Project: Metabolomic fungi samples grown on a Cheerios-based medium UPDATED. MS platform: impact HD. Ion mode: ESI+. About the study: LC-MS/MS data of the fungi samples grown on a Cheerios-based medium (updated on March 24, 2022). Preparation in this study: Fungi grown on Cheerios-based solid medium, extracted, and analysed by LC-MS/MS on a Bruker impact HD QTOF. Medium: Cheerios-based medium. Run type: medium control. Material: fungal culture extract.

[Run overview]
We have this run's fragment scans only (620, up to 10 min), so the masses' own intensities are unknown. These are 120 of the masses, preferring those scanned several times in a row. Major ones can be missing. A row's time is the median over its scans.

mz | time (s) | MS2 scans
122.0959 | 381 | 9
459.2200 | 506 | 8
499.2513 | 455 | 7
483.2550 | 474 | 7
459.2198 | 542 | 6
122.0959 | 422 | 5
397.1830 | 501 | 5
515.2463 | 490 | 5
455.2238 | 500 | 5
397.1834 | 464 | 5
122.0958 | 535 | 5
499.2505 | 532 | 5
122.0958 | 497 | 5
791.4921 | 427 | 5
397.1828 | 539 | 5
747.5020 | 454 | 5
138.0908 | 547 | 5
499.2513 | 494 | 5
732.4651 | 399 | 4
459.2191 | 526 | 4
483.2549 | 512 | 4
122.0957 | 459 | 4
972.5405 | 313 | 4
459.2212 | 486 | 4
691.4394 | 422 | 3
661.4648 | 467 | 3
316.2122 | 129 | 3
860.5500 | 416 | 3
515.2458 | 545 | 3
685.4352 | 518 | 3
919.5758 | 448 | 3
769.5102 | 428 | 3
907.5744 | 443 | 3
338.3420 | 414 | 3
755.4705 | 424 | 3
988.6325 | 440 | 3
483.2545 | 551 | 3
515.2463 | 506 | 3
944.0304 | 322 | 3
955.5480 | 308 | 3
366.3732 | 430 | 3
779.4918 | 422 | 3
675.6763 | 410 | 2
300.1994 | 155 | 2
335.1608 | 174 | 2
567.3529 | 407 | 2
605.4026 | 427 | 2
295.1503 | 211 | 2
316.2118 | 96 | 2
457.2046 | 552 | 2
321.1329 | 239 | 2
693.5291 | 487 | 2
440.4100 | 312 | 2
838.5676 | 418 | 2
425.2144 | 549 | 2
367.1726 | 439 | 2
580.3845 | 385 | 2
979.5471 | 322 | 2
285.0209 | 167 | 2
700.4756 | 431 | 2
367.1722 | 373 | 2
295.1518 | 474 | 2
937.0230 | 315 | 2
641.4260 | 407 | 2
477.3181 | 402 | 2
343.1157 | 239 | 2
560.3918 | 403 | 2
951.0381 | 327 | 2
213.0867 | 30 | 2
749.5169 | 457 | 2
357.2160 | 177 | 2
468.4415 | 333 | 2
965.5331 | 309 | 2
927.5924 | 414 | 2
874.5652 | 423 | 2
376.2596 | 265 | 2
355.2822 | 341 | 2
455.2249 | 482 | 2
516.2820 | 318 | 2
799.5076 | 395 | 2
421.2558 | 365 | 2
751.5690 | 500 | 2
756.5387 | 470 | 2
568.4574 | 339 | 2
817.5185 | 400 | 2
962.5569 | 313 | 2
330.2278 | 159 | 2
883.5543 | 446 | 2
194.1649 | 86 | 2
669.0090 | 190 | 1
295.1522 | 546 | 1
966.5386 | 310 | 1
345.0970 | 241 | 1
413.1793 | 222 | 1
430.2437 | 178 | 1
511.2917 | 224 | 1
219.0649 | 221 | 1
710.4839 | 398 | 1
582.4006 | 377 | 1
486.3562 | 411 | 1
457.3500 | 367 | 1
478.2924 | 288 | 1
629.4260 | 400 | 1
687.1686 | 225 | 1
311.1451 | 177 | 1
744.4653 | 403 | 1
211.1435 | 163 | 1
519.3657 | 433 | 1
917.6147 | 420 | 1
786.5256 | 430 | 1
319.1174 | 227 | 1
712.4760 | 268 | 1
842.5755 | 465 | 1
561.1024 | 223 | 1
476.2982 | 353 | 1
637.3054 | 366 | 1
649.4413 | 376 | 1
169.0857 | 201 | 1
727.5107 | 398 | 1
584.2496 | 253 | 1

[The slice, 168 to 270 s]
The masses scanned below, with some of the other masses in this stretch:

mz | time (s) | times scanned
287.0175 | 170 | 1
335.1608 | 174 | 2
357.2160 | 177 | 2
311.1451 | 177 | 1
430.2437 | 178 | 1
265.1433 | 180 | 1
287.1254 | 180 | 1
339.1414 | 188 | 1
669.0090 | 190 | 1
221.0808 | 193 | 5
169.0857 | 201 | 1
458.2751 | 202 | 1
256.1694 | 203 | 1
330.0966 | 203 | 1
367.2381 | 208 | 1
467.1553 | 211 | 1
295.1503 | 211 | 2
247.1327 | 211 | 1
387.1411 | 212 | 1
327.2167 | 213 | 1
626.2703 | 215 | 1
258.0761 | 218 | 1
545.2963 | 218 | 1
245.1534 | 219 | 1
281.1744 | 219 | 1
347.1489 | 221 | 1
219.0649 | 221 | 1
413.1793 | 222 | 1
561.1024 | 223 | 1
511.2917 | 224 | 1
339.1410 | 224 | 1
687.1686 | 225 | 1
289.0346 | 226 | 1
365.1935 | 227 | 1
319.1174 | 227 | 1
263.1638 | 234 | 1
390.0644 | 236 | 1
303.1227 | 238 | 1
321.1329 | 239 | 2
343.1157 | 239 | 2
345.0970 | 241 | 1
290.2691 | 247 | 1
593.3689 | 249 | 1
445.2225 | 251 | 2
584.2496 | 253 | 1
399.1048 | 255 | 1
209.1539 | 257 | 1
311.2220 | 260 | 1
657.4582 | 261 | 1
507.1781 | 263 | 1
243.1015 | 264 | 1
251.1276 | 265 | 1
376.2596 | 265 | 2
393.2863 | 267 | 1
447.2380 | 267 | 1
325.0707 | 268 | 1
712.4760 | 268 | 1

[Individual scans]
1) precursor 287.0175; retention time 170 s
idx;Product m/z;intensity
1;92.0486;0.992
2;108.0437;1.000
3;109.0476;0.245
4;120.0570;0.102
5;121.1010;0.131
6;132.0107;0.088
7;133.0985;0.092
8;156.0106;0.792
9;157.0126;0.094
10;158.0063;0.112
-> No annotation.

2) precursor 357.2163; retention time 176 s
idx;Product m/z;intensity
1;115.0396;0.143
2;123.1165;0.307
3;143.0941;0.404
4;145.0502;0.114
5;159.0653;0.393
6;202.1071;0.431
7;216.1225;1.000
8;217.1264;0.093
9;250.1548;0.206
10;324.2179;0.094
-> Probably not a sample metabolite as such: magnesium adduct ion, MgC17H34N2O2Cl+.

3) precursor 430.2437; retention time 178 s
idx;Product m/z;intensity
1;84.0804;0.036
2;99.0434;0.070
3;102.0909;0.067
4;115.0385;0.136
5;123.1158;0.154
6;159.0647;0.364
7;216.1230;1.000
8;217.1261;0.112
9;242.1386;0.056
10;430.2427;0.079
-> [M+H]+ of C21H35NO8, probably COC(=O)CCC(=O)OCCN1C(C)(C)CC(OC(=O)CCC(=O)OC)CC1(C)C.
Annotated peaks:
99.0434 C5H7O2+
102.0909 C5H12NO+
115.0385 C5H7O3+ from *C(=O)CCC(=O)OC
123.1158 C9H15+
159.0647 C7H11O4+ from *CCOC(=O)CCC(=O)OC
216.1230 C10H18NO4+
242.1386 C12H20NO4+ (loss of C9H16O4)
430.2427 precursor
Structure candidates for C21H35NO8 [M+H]+, most likely first:
COC(=O)CCC(=O)OCCN1C(C)(C)CC(OC(=O)CCC(=O)OC)CC1(C)C (0.78)
something else (0.22)

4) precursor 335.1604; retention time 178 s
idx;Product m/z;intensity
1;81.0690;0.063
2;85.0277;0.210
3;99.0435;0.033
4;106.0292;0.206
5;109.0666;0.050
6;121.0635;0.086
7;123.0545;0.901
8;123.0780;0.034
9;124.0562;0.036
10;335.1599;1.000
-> Small ions: 85.0277 C4H5O2+, 81.0690 C6H9+.

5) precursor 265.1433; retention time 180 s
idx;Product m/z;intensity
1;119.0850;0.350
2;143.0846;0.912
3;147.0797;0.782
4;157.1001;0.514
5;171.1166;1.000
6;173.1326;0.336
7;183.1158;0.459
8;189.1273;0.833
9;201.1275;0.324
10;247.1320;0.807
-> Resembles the [M+H]+ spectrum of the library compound (CC1C(=O)CC2C3C(O)CC(C(=O)O)C12CC3(C)C, m/z 267.1591); the precursor differs by -H2. Formula C15H20O4, [M+H]+. The link is tentative.
Annotated peaks:
119.0850 C9H11+ (loss of C6H10O4)
143.0846 C11H11+ (loss of C4H10O4)
147.0797 C10H11O+ (loss of C5H10O3)
157.1001 C12H13+ (loss of C3H8O4)
171.1166 C13H15+ (loss of C2H6O4)
173.1326 C13H17+ (loss of C2H4O4)
183.1158 C14H15+
189.1273 C13H17O+ (loss of C2H4O3)
201.1275 C14H17O+ (loss of CH2O2 + H2O)
247.1320 C15H19O3+ (loss of H2O)

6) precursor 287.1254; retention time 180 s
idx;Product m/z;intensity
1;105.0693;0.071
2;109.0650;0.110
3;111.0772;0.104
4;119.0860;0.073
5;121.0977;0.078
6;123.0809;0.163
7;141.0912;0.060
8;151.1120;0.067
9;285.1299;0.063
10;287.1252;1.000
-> Comes out with scan 5, and together they fit one molecule, C15H20O4, as [M+H]+ there and [M+Na]+ here. The ion is then C15H20NaO4+.
Annotated peaks:
105.0693 C8H9+ (loss of C7H11NaO4)
109.0650 C7H9O+ (loss of C8H11NaO3)
111.0772 C5H12NaO+ (loss of C10H8O3)
119.0860 C9H11+ (loss of C6H9NaO4)
141.0912 C8H13O2+ (loss of C7H7NaO2)
151.1120 C10H15O+ (loss of C5H5NaO3)
287.1252 precursor

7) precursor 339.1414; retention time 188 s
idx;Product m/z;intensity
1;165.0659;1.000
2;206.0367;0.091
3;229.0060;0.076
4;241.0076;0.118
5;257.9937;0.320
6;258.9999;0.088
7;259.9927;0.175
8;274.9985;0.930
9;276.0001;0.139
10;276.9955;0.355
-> Best ion formula, uncertain: C15H24NaO7+. The call may need more than this one scan. Some main peaks are unassigned, so the spectrum may be mixed.

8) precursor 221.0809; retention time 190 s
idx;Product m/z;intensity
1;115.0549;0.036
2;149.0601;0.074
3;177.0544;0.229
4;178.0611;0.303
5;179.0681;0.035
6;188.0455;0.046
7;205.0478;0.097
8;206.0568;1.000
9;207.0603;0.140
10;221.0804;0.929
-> Composition C12H13O4+; not identified further. This ion alone may not settle the call.
Annotated peaks:
149.0601 C9H9O2+ (loss of C3H4O2)
177.0544 C10H9O3+ (loss of C2H4O)
178.0611 C10H10O3+•
206.0568 C11H10O4+•
221.0804 precursor

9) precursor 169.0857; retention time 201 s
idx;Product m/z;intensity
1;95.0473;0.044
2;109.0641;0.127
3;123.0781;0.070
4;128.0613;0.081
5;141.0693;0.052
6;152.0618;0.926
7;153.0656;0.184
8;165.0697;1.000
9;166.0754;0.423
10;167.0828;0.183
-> Best ion formula, uncertain: C9H13O3+. Possibly formed in the source. Some main peaks are unassigned, so the spectrum may be mixed.

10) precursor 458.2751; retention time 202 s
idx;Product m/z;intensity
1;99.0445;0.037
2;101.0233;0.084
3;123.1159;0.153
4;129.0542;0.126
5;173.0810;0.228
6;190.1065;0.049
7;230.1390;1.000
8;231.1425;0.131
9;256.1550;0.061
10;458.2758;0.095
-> Likely formula C23H39NO8 ([M+H]+, ion C23H40NO8+). Likely class: Carboxylic acids and derivatives.
Annotated peaks:
101.0233 C4H5O3+
123.1159 C9H15+
129.0542 C6H9O3+
173.0810 C8H13O4+
190.1065 C8H16NO4+
230.1390 C11H20NO4+
256.1550 C13H22NO4+
458.2758 precursor
Structure candidates for C23H39NO8 [M+H]+, most likely first:
CCOC(=O)CCC(=O)OCCN1C(C)(C)CC(OC(=O)CCC(=O)OCC)CC1(C)C (in silico) (0.22)
something else (0.78)

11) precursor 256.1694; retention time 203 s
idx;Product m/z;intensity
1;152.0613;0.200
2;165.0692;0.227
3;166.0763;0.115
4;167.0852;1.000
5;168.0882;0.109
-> Composition C17H22NO+; not identified further. Likely class: Benzene and substituted derivatives.
Annotated peaks:
152.0613 C12H8+•
167.0852 C13H11+ (loss of C4H11NO)

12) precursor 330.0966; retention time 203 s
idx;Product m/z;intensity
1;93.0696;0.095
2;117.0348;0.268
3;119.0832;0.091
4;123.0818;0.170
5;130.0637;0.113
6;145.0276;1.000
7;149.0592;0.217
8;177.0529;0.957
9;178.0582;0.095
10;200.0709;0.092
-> Best ion formula, uncertain: C17H16NO6+. This scan alone may not settle the call.

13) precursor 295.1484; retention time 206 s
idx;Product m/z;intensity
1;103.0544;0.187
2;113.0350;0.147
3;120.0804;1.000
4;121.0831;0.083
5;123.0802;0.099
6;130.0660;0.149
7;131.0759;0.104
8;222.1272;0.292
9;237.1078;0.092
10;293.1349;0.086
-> Small ions: 120.0804 C8H10N+, 103.0544 C8H7+. Possible markers: 120.0804 (phenylalanine immonium).

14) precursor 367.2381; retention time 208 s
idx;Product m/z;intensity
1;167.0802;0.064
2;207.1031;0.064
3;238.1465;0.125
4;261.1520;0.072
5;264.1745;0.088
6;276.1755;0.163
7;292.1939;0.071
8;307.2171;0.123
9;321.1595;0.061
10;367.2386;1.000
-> [M+H]+ of C23H30N2O2, probably Fumigaclavine C, C=CC(C)(C)c1[nH]c2cccc3c2c1CC1C3C(OC(C)=O)C(C)CN1C.
Annotated peaks:
167.0802 C8H11N2O2+
207.1031 C15H13N+•
238.1465 C16H18N2+•
264.1745 C19H22N+ (loss of C4H9NO2)
292.1939 C20H24N2+•
307.2171 C21H27N2+ from *C1C(C)CN(C)C2Cc3c(C(C)(C)C=C)[nH]c4cccc(c34)C12
367.2386 precursor
Structure candidates for C23H30N2O2 [M+H]+, most likely first:
Fumigaclavine C, C=CC(C)(C)c1[nH]c2cccc3c2c1CC1C3C(OC(C)=O)C(C)CN1C (0.89)
something else (0.11)

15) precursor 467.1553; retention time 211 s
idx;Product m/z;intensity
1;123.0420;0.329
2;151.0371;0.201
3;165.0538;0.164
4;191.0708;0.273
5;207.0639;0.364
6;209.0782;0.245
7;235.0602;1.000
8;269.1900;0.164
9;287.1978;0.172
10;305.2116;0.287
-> Best ion formula, uncertain: C23H23N4O7+.
Annotated peaks:
151.0371 C6H5N3O2+•
165.0538 C9H9O3+
191.0708 C11H11O3+
207.0639 C11H11O4+
Structure candidates for C23H22N4O7 [M+H]+, most likely first:
CC(=O)Oc1cc(C(=O)Nc2c(N)n(-c3ccccc3)c(=O)n(C)c2=O)cc(OC(C)=O)c1C (0.39)
something else (0.61)

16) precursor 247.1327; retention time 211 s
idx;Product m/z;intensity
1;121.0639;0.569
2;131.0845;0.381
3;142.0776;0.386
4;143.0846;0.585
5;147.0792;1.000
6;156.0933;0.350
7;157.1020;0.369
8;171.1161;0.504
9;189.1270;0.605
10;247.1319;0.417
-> Composition C15H19O3+; not identified further.
Annotated peaks:
121.0639 C8H9O+ (loss of C7H10O2)
131.0845 C10H11+ (loss of C5H8O3)
142.0776 C11H10+•
143.0846 C11H11+ (loss of C4H8O3)
147.0792 C10H11O+ (loss of C5H8O2)
156.0933 C12H12+•
171.1161 C13H15+ (loss of C2H4O3)
189.1270 C13H17O+ (loss of C2H2O2)
247.1319 precursor

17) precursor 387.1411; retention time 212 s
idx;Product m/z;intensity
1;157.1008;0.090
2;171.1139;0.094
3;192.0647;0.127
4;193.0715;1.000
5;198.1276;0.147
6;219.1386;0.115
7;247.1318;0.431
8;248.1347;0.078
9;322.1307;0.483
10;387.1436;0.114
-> Small ions: 157.1008 C12H13+.

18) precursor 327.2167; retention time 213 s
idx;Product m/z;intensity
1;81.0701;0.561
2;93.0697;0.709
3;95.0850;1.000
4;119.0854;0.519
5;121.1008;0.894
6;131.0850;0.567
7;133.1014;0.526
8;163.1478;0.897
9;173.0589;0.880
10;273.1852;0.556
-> Likely formula C18H30O5 ([M+H]+, ion C18H31O5+).
Annotated peaks:
81.0701 C6H9+
93.0697 C7H9+
95.0850 C7H11+
119.0854 C9H11+
121.1008 C9H13+
131.0850 C10H11+
133.1014 C10H13+ (loss of C8H18O5)
163.1478 C12H19+ (loss of C6H12O5)
173.0589 C11H9O2+
273.1852 C18H25O2+ (loss of 3 H2O)
Structure candidates for C18H30O5 [M+H]+, most likely first:
CC1C(O)C=C2CCCCC2C1CCC(O)CC(O)CC(=O)O (0.12)
3,5-dihydroxy-12-(6-methyloxan-2-yl)dodeca-6,9-dienoic acid, CC1CCCC(CCC=CCC=CC(O)CC(O)CC(=O)O)O1 (0.05)
something else (0.83)

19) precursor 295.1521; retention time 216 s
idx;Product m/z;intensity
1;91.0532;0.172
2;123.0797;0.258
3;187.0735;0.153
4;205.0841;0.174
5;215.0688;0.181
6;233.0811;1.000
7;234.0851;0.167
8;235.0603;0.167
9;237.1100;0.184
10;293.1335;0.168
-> Best ion formula, uncertain: C12H19N6O3+. The call may need more than this one scan.
Annotated peaks:
91.0532 C7H7+
187.0735 C10H9N3O+•
205.0841 C10H11N3O2+•
215.0688 C11H9N3O2+•
Structure candidates for C12H18N6O3 [M+H]+, most likely first:
Puromycin aminonucleoside, CN(C)c1ncnc2c1ncn2C1OC(CO)C(N)C1O (0.37)
something else (0.63)

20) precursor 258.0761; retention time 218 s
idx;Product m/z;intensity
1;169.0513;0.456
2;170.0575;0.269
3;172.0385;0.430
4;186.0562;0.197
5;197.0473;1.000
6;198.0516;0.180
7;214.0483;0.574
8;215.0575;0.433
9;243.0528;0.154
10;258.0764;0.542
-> Likely formula C14H11NO4 ([M+H]+, ion C14H12NO4+).
Annotated peaks:
169.0513 C11H7NO+•
172.0385 C10H6NO2+ (loss of C4H6O2)
197.0473 C12H7NO2+•
215.0575 C12H9NO3+•
243.0528 C13H9NO4+•
258.0764 precursor

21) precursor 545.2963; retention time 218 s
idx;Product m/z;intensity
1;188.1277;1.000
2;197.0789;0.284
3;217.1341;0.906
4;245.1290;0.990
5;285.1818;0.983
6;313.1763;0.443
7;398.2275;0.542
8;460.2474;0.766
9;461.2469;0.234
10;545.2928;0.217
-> [M+H]+ of C28H40N4O7; a weak lead is Koshidacin B, CC1(C)NC(=O)C(CCCCCC(=O)C(O)CO)NC(=O)C2CCCN2C(=O)C(Cc2ccccc2)NC1=O or something close to it.
Annotated peaks:
188.1277 C9H18NO3+
197.0789 C8H11N3O3+•
245.1290 C14H17N2O2+
285.1818 C17H23N3O+•
313.1763 C15H25N2O5+
398.2275 C19H32N3O6+ (loss of C9H9NO)
460.2474 C27H32N4O3+•
545.2928 precursor

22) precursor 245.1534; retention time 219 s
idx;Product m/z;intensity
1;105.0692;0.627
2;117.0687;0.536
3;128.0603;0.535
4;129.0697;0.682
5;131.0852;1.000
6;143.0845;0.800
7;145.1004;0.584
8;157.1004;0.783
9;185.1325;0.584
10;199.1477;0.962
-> Composition C16H21O2+; not identified further.
Annotated peaks:
105.0692 C8H9+ (loss of C8H12O2)
117.0687 C9H9+ (loss of C7H12O2)
129.0697 C10H9+ (loss of C6H12O2)
131.0852 C10H11+ (loss of C6H10O2)
143.0845 C11H11+ (loss of C5H10O2)
145.1004 C11H13+ (loss of C5H8O2)
157.1004 C12H13+ (loss of C4H8O2)
185.1325 C14H17+ (loss of C2H4O2)
199.1477 C15H19+ (loss of CH2O2)

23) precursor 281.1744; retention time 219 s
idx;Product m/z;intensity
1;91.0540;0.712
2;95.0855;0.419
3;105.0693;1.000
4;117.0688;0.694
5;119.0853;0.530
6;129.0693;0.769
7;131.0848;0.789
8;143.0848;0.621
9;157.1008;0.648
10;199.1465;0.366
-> [M+H]+, C16H24O4, CC1CCCC=CC2CC(O)CC2C(O)C=CC(=O)O1, 12,15-dihydroxy-7-methyl-8-oxabicyclo[11.3.0]hexadeca-2,10-dien-9-one [level 2].
Annotated peaks:
91.0540 C7H7+ (loss of C9H18O4)
95.0855 C7H11+ (loss of C9H14O4)
105.0693 C8H9+ (loss of C8H16O4)
117.0688 C9H9+ (loss of C7H16O4)
119.0853 C9H11+ (loss of C7H14O4)
129.0693 C10H9+
131.0848 C10H11+ (loss of C6H14O4)
143.0848 C11H11+

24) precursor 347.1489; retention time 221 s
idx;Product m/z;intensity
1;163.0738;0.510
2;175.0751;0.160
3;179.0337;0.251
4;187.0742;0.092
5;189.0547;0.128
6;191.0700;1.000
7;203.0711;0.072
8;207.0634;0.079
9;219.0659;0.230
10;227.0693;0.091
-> Likely formula C19H22O6 ([M+H]+, ion C19H23O6+).
Annotated peaks:
175.0751 C11H11O2+ (loss of C8H12O4)
179.0337 C9H7O4+ (loss of C10H16O2)
187.0742 C12H11O2+ (loss of C7H12O4)
189.0547 C11H9O3+ (loss of C8H14O3)
191.0700 C11H11O3+ (loss of C8H12O3)
227.0693 C14H11O3+ (loss of C5H12O3)
Structure candidates for C19H22O6 [M+H]+, most likely first:
COc1cc(O)c2c(c1)C=CCC(O)CC(=O)C=CC(C)COC2=O (0.10)
COc1cc(O)c2c(c1)C=CCCC(O)C(=O)C=CCC(C)OC2=O (0.07)
COc1cc(O)c2c(c1)C=CCC1OC1C(=O)CCCC(C)OC2=O (0.04)
something else (0.79)

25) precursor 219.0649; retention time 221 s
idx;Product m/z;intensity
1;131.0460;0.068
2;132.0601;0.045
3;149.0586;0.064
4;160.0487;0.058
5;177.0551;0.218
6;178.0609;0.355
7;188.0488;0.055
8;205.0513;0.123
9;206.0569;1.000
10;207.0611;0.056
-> Likely formula C12H10O4 ([M+H]+, ion C12H11O4+).
Annotated peaks:
149.0586 C9H9O2+ (loss of C3H2O2)
177.0551 C10H9O3+ (loss of C2H2O)
206.0569 C11H10O4+•

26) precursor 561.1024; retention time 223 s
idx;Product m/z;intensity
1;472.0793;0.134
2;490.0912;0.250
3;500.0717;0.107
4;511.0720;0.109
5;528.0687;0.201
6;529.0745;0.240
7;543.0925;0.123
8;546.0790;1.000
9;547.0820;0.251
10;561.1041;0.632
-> Likely formula C29H20O12 ([M+H]+, ion C29H21O12+).
Annotated peaks:
472.0793 C26H16O9+•
500.0717 C27H16O10+•
528.0687 C28H16O11+•
529.0745 C28H17O11+ (loss of CH4O)
543.0925 C29H19O11+ (loss of H2O)
546.0790 C28H18O12+•
561.1041 precursor

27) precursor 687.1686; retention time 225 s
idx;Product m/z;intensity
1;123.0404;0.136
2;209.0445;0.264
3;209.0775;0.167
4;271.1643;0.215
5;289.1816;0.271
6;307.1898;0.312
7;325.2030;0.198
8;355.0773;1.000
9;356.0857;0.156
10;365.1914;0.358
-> Composition C34H32NaO14+; not identified further. This scan alone may not settle the call.
Annotated peaks:
209.0445 C10H9O5+
355.0773 C17H16NaO7+
356.0857 C17H17NaO7+•

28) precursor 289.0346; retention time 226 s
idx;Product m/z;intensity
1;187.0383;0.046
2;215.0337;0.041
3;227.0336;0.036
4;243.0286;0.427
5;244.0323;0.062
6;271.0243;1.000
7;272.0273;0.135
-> Likely formula C14H8O7 ([M+H]+, ion C14H9O7+). Likely class: Benzopyrans.
Annotated peaks:
187.0383 C11H7O3+ (loss of C3H2O4)
215.0337 C12H7O4+ (loss of C2H2O3)
243.0286 C13H7O5+ (loss of CH2O2)

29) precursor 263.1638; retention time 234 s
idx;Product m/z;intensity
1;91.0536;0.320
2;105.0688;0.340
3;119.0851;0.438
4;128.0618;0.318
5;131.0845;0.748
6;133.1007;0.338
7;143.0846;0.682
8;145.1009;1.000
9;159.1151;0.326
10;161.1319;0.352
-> Composition C16H23O3+; not identified further.
Annotated peaks:
91.0536 C7H7+ (loss of C9H16O3)
105.0688 C8H9+ (loss of C8H14O3)
119.0851 C9H11+ (loss of C7H12O3)
128.0618 C10H8+•
131.0845 C10H11+ (loss of C6H12O3)
133.1007 C10H13+ (loss of C6H10O3)
143.0846 C11H11+ (loss of C5H12O3)
145.1009 C11H13+ (loss of C5H10O3)
161.1319 C12H17+ (loss of C4H6O3)

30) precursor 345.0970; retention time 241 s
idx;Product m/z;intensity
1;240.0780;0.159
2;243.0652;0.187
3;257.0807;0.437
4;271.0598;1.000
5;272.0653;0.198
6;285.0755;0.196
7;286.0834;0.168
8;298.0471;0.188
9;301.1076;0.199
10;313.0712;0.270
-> Neutral formula C18H16O7 ([M+H]+); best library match Trypacidin, SMILES COC(=O)C1=CC(=O)C=C(OC)C12Oc1cc(C)cc(OC)c1C2=O.
Annotated peaks:
240.0780 C15H12O3+•
243.0652 C14H11O4+ (loss of C4H6O3)
257.0807 C15H13O4+ (loss of C3H4O3)
271.0598 C15H11O5+ (loss of C3H6O2)
285.0755 C16H13O5+ from *C1=CC(=O)C=C(OC)C12Oc1cc(C)cc(OC)c1C2=O
286.0834 C16H14O5+•
298.0471 C16H10O6+•
301.1076 C17H17O5+ (loss of CO2)
313.0712 C17H13O6+ (loss of CH4O)

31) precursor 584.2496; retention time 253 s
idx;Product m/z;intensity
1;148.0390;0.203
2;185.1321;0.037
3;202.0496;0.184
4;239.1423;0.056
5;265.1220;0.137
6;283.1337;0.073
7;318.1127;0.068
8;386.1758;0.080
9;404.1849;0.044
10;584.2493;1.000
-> Pyripyropene A, C31H37NO10, [M+H]+, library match (level 2). SMILES CC12Oc3cc(-c4cccnc4)oc(=O)c3C(O)C1C1(C)CCC(OC(C)=O)C(C)(COC(C)=O)C1CC2OC(C)=O.
Annotated peaks:
148.0390 C8H6NO2+
185.1321 C14H17+
202.0496 C11H8NO3+
239.1423 C17H19O+
265.1220 C18H17O2+
283.1337 C21H17N+•
318.1127 C20H16NO3+
386.1758 C25H24NO3+ (loss of C6H14O7)
404.1849 C25H26NO4+ (loss of C6H12O6)
584.2493 precursor

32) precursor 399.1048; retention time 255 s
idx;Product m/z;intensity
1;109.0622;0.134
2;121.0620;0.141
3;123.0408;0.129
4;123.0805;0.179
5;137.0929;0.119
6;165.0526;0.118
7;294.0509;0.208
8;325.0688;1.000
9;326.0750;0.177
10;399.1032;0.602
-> Likely formula C19H20O8 ([M+Na]+, ion C19H20NaO8+).
Annotated peaks:
109.0622 C5H10NaO+
121.0620 C6H10NaO+
137.0929 C7H14NaO+
165.0526 C7H10NaO3+
294.0509 C17H10O5+•
399.1032 precursor
Structure candidates for C19H20O8 [M+Na]+, most likely first:
COCc1cc(=O)c(O)c(C(CC(=O)OC)c2ccc3c(c2)OCCO3)o1 (0.07)
COC(=O)CC(c1cc(OC)c(O)c(OC)c1)c1cc2c(cc1O)OCO2 (0.07)
COCc1cc(=O)c(O)c(C(CC(=O)OC)c2ccc(C(=O)OC)cc2)o1 (0.04)
something else (0.82)

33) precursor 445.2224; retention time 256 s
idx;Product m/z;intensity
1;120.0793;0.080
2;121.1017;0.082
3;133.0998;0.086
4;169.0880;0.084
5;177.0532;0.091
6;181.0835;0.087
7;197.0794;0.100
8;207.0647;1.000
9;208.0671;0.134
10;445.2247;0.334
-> Likely formula C25H32O7 ([M+H]+, ion C25H33O7+).
Annotated peaks:
121.1017 C9H13+
207.0647 C11H11O4+
445.2247 precursor
Structure candidates for C25H32O7 [M+H]+, most likely first:
13-O-deacetylaustalide I, COc1c2c(c(C)c3c1C(=O)OC3)OC1(C)CC(O)C3C(C)(C)OC(=O)CCC3(C)C1C2 (0.10)
something else (0.90)

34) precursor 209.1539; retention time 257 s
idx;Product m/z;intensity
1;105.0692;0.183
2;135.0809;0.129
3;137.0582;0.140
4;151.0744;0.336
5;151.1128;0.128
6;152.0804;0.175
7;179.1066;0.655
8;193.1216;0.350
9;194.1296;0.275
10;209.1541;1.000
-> Likely formula C13H20O2 ([M+H]+, ion C13H21O2+).
Annotated peaks:
105.0692 C8H9+ (loss of C5H12O2)
135.0809 C9H11O+ (loss of C4H10O)
151.0744 C9H11O2+ (loss of C4H10)
179.1066 C11H15O2+ (loss of C2H6)
193.1216 C12H17O2+ (loss of CH4)
194.1296 C12H18O2+•
209.1541 precursor

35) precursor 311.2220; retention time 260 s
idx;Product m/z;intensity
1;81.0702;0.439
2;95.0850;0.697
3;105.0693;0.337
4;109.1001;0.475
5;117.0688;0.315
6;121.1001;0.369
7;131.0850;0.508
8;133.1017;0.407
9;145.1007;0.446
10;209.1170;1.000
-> Composition C18H31O4+; not identified further.
Annotated peaks:
81.0702 C6H9+
95.0850 C7H11+
105.0693 C8H9+
109.1001 C8H13+
117.0688 C9H9+
121.1001 C9H13+ (loss of C9H18O4)
131.0850 C10H11+
133.1017 C10H13+ (loss of C8H18O4)
145.1007 C11H13+
209.1170 C12H17O3+ (loss of C6H14O)

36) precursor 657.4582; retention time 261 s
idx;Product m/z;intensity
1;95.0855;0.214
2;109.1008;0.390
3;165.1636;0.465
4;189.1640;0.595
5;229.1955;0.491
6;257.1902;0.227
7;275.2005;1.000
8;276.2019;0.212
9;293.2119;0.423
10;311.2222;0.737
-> Composition C36H65O10+; not identified further. This ion alone may not settle the call.
Annotated peaks:
95.0855 C7H11+
109.1008 C8H13+
165.1636 C12H21+
189.1640 C14H21+
229.1955 C17H25+
257.1902 C18H25O+
275.2005 C18H27O2+
293.2119 C18H29O3+
311.2222 C18H31O4+

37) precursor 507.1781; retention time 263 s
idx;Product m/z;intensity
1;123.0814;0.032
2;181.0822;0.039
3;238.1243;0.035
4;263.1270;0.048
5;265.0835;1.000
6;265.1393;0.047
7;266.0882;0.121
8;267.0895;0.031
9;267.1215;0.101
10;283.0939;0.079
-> Likely formula C15H14O3 ([2M+Na]+, ion C30H28NaO6+). This ion alone may not settle the call.
Annotated peaks:
263.1270 C15H19O4+
265.0835 C15H14NaO3+
267.1215 C14H19O5+
283.0939 C15H16NaO4+

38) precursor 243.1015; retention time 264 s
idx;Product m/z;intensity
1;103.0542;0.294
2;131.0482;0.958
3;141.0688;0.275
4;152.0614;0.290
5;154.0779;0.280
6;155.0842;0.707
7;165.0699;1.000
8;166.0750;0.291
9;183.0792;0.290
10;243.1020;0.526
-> Elutes with scan 37, and together they fit one molecule, C15H14O3, as [2M+Na]+ there and [M+H]+ here. So this ion is probably C15H15O3+.
Annotated peaks:
103.0542 C8H7+ (loss of C7H8O3)
131.0482 C9H7O+ (loss of C6H8O2)
141.0688 C11H9+ (loss of C4H6O3)
152.0614 C12H8+•
154.0779 C12H10+•
155.0842 C12H11+ (loss of C3H4O3)
165.0699 C13H9+ (loss of C2H6O3)
183.0792 C13H11O+ (loss of C2H4O2)
243.1020 precursor
Structure candidates for C15H14O3 [M+H]+, most likely first:
Penstyrylpyrone, COc1cc(C=Cc2ccccc2)oc(=O)c1C (0.48)
5-methoxy-7-[(E)-2-phenylethenyl]-3H-oxepin-2-one, COC1=CCC(=O)OC(C=Cc2ccccc2)=C1 (0.05)
something else (0.47)

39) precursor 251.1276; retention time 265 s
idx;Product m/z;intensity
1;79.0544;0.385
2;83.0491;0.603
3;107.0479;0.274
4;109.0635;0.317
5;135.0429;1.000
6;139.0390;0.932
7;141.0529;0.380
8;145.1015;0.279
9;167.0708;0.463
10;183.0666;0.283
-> Composition C14H19O4+; not identified further. This ion alone may not settle the call.
Annotated peaks:
79.0544 C6H7+ (loss of C8H12O4)
83.0491 C5H7O+ (loss of C9H12O3)
107.0479 C7H7O+ (loss of C7H12O3)
135.0429 C8H7O2+ (loss of C6H12O2)
139.0390 C7H7O3+ (loss of C7H12O)
145.1015 C11H13+ (loss of C3H6O4)
167.0708 C9H11O3+ (loss of C5H8O)

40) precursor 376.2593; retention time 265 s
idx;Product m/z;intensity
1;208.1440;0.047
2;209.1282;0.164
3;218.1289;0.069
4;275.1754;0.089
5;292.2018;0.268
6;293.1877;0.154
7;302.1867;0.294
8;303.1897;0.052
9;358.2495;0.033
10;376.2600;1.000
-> Composition C21H34N3O3+; not identified further.
Annotated peaks:
208.1440 C11H18N3O+ (loss of C10H16O2)
209.1282 C11H17N2O2+ (loss of C10H17NO)
218.1289 C12H16N3O+ (loss of C9H18O2)
275.1754 C16H23N2O2+ (loss of C5H11NO)
292.2018 C16H26N3O2+ (loss of C5H8O)
293.1877 C19H23N3+•
358.2495 C21H32N3O2+ (loss of H2O)
376.2600 precursor

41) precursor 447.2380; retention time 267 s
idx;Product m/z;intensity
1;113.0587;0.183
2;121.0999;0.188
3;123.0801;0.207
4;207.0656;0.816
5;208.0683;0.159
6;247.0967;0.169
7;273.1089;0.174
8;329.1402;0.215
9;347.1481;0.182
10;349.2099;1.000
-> Composition C25H35O7+; not identified further.

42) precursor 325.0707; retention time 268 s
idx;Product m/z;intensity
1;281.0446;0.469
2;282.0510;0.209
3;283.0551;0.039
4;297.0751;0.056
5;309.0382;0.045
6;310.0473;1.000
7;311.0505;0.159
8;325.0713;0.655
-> Putatively Sterigmatocystin (C18H12O6, [M+H]+): COc1cc2c(c3oc4cccc(O)c4c(=O)c13)C1C=COC1O2.
Annotated peaks:
281.0446 C16H9O5+ (loss of C2H4O)
282.0510 C16H10O5+•
297.0751 C17H13O5+ (loss of CO)
309.0382 C17H9O6+ (loss of CH4)
310.0473 C17H10O6+•
325.0713 precursor

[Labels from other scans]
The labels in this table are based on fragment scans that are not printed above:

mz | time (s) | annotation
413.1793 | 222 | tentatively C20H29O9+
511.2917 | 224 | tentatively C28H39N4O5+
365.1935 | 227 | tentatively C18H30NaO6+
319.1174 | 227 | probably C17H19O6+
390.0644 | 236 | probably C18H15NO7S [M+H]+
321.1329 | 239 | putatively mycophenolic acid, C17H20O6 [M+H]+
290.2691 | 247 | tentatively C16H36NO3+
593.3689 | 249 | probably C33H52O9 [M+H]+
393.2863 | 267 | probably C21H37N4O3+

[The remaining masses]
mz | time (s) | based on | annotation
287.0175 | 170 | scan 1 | unlabelled
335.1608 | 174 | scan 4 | unlabelled
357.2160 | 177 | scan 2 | probably a magnesium adduct ion
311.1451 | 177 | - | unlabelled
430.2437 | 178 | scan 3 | likely COC(=O)CCC(=O)OCCN1C(C)(C)CC(OC(=O)CCC(=O)OC)CC1(C)C, C21H35NO8 [M+H]+, usually a lab contaminant
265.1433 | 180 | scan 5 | probably C15H20O4 [M+H]+
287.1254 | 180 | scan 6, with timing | probably [M+Na]+ of the molecule that gives 265.1433 (C15H20O4)
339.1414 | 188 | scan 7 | tentatively C15H24NaO7+ (the spectrum may be mixed)
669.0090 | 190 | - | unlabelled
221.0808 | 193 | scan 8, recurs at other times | probably C12H13O4+ (perhaps background, or a peak's tail)
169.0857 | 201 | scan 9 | tentatively C9H13O3+ (the spectrum may be mixed)
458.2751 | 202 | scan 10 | probably C23H39NO8 [M+H]+
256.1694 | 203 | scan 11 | C17H22NO+
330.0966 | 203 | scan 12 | tentatively C17H16NO6+
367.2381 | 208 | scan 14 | likely Fumigaclavine C, C23H30N2O2 [M+H]+
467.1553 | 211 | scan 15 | tentatively C23H23N4O7+
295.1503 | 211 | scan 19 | tentatively C12H19N6O3+
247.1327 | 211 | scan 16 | C15H19O3+
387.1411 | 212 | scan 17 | unlabelled
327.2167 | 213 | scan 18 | probably C18H30O5 [M+H]+
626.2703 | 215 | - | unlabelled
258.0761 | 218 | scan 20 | probably C14H11NO4 [M+H]+
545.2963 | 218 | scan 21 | tentatively Koshidacin B or an isomer, C28H40N4O7 [M+H]+
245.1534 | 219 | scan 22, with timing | probably [M+H-2H2O]+ of the molecule that gives 281.1744 (C16H24O4)
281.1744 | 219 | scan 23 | putatively 12,15-dihydroxy-7-methyl-8-oxabicyclo[11.3.0]hexadeca-2,10-dien-9-one, C16H24O4 [M+H]+
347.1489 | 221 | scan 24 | probably C19H22O6 [M+H]+
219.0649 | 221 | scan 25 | probably C12H10O4 [M+H]+
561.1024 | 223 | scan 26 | probably C29H20O12 [M+H]+
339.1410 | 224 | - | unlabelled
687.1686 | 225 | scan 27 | probably C34H32NaO14+
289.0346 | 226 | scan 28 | probably C14H8O7 [M+H]+
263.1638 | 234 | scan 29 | C16H23O3+
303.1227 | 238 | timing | probably [M+H-H2O]+ of the molecule that gives 321.1329 (putatively mycophenolic acid)
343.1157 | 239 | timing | probably [M+Na]+ of the molecule that gives 321.1329 (putatively mycophenolic acid)
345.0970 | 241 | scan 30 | putatively Trypacidin, C18H16O7 [M+H]+
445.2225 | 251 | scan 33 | probably C25H32O7 [M+H]+
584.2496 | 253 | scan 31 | putatively Pyripyropene A, C31H37NO10 [M+H]+
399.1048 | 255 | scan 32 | probably C19H20O8 [M+Na]+
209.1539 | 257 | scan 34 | probably C13H20O2 [M+H]+
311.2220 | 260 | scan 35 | C18H31O4+
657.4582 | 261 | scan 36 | probably C36H65O10+
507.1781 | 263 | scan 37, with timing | probably [2M+Na]+ of the molecule that gives 243.1015 (C15H14O3)
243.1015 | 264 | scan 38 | probably C15H14O3 [M+H]+
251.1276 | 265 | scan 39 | probably C14H19O4+
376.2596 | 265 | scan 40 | C21H34N3O3+
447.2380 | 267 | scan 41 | probably C25H35O7+
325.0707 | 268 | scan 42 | putatively Sterigmatocystin, C18H12O6 [M+H]+
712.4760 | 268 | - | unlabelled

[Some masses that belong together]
- At 180 s, 2 masses probably come from one molecule, C15H20O4: 265.1433 [M+H]+ and 287.1254 [M+Na]+.
- At 219 s, 2 masses probably come from one molecule, putatively 12,15-dihydroxy-7-methyl-8-oxabicyclo[11.3.0]hexadeca-2,10-dien-9-one (C16H24O4): 281.1744 [M+H]+ and 245.1534 [M+H-2H2O]+.
- At 239 s, 3 masses probably come from one molecule, putatively mycophenolic acid (C17H20O6): 321.1329 [M+H]+, 343.1157 [M+Na]+ and 303.1227 [M+H-H2O]+.
- At 264 s, 2 masses probably come from one molecule, C15H14O3: 243.1015 [M+H]+ and 507.1781 [2M+Na]+.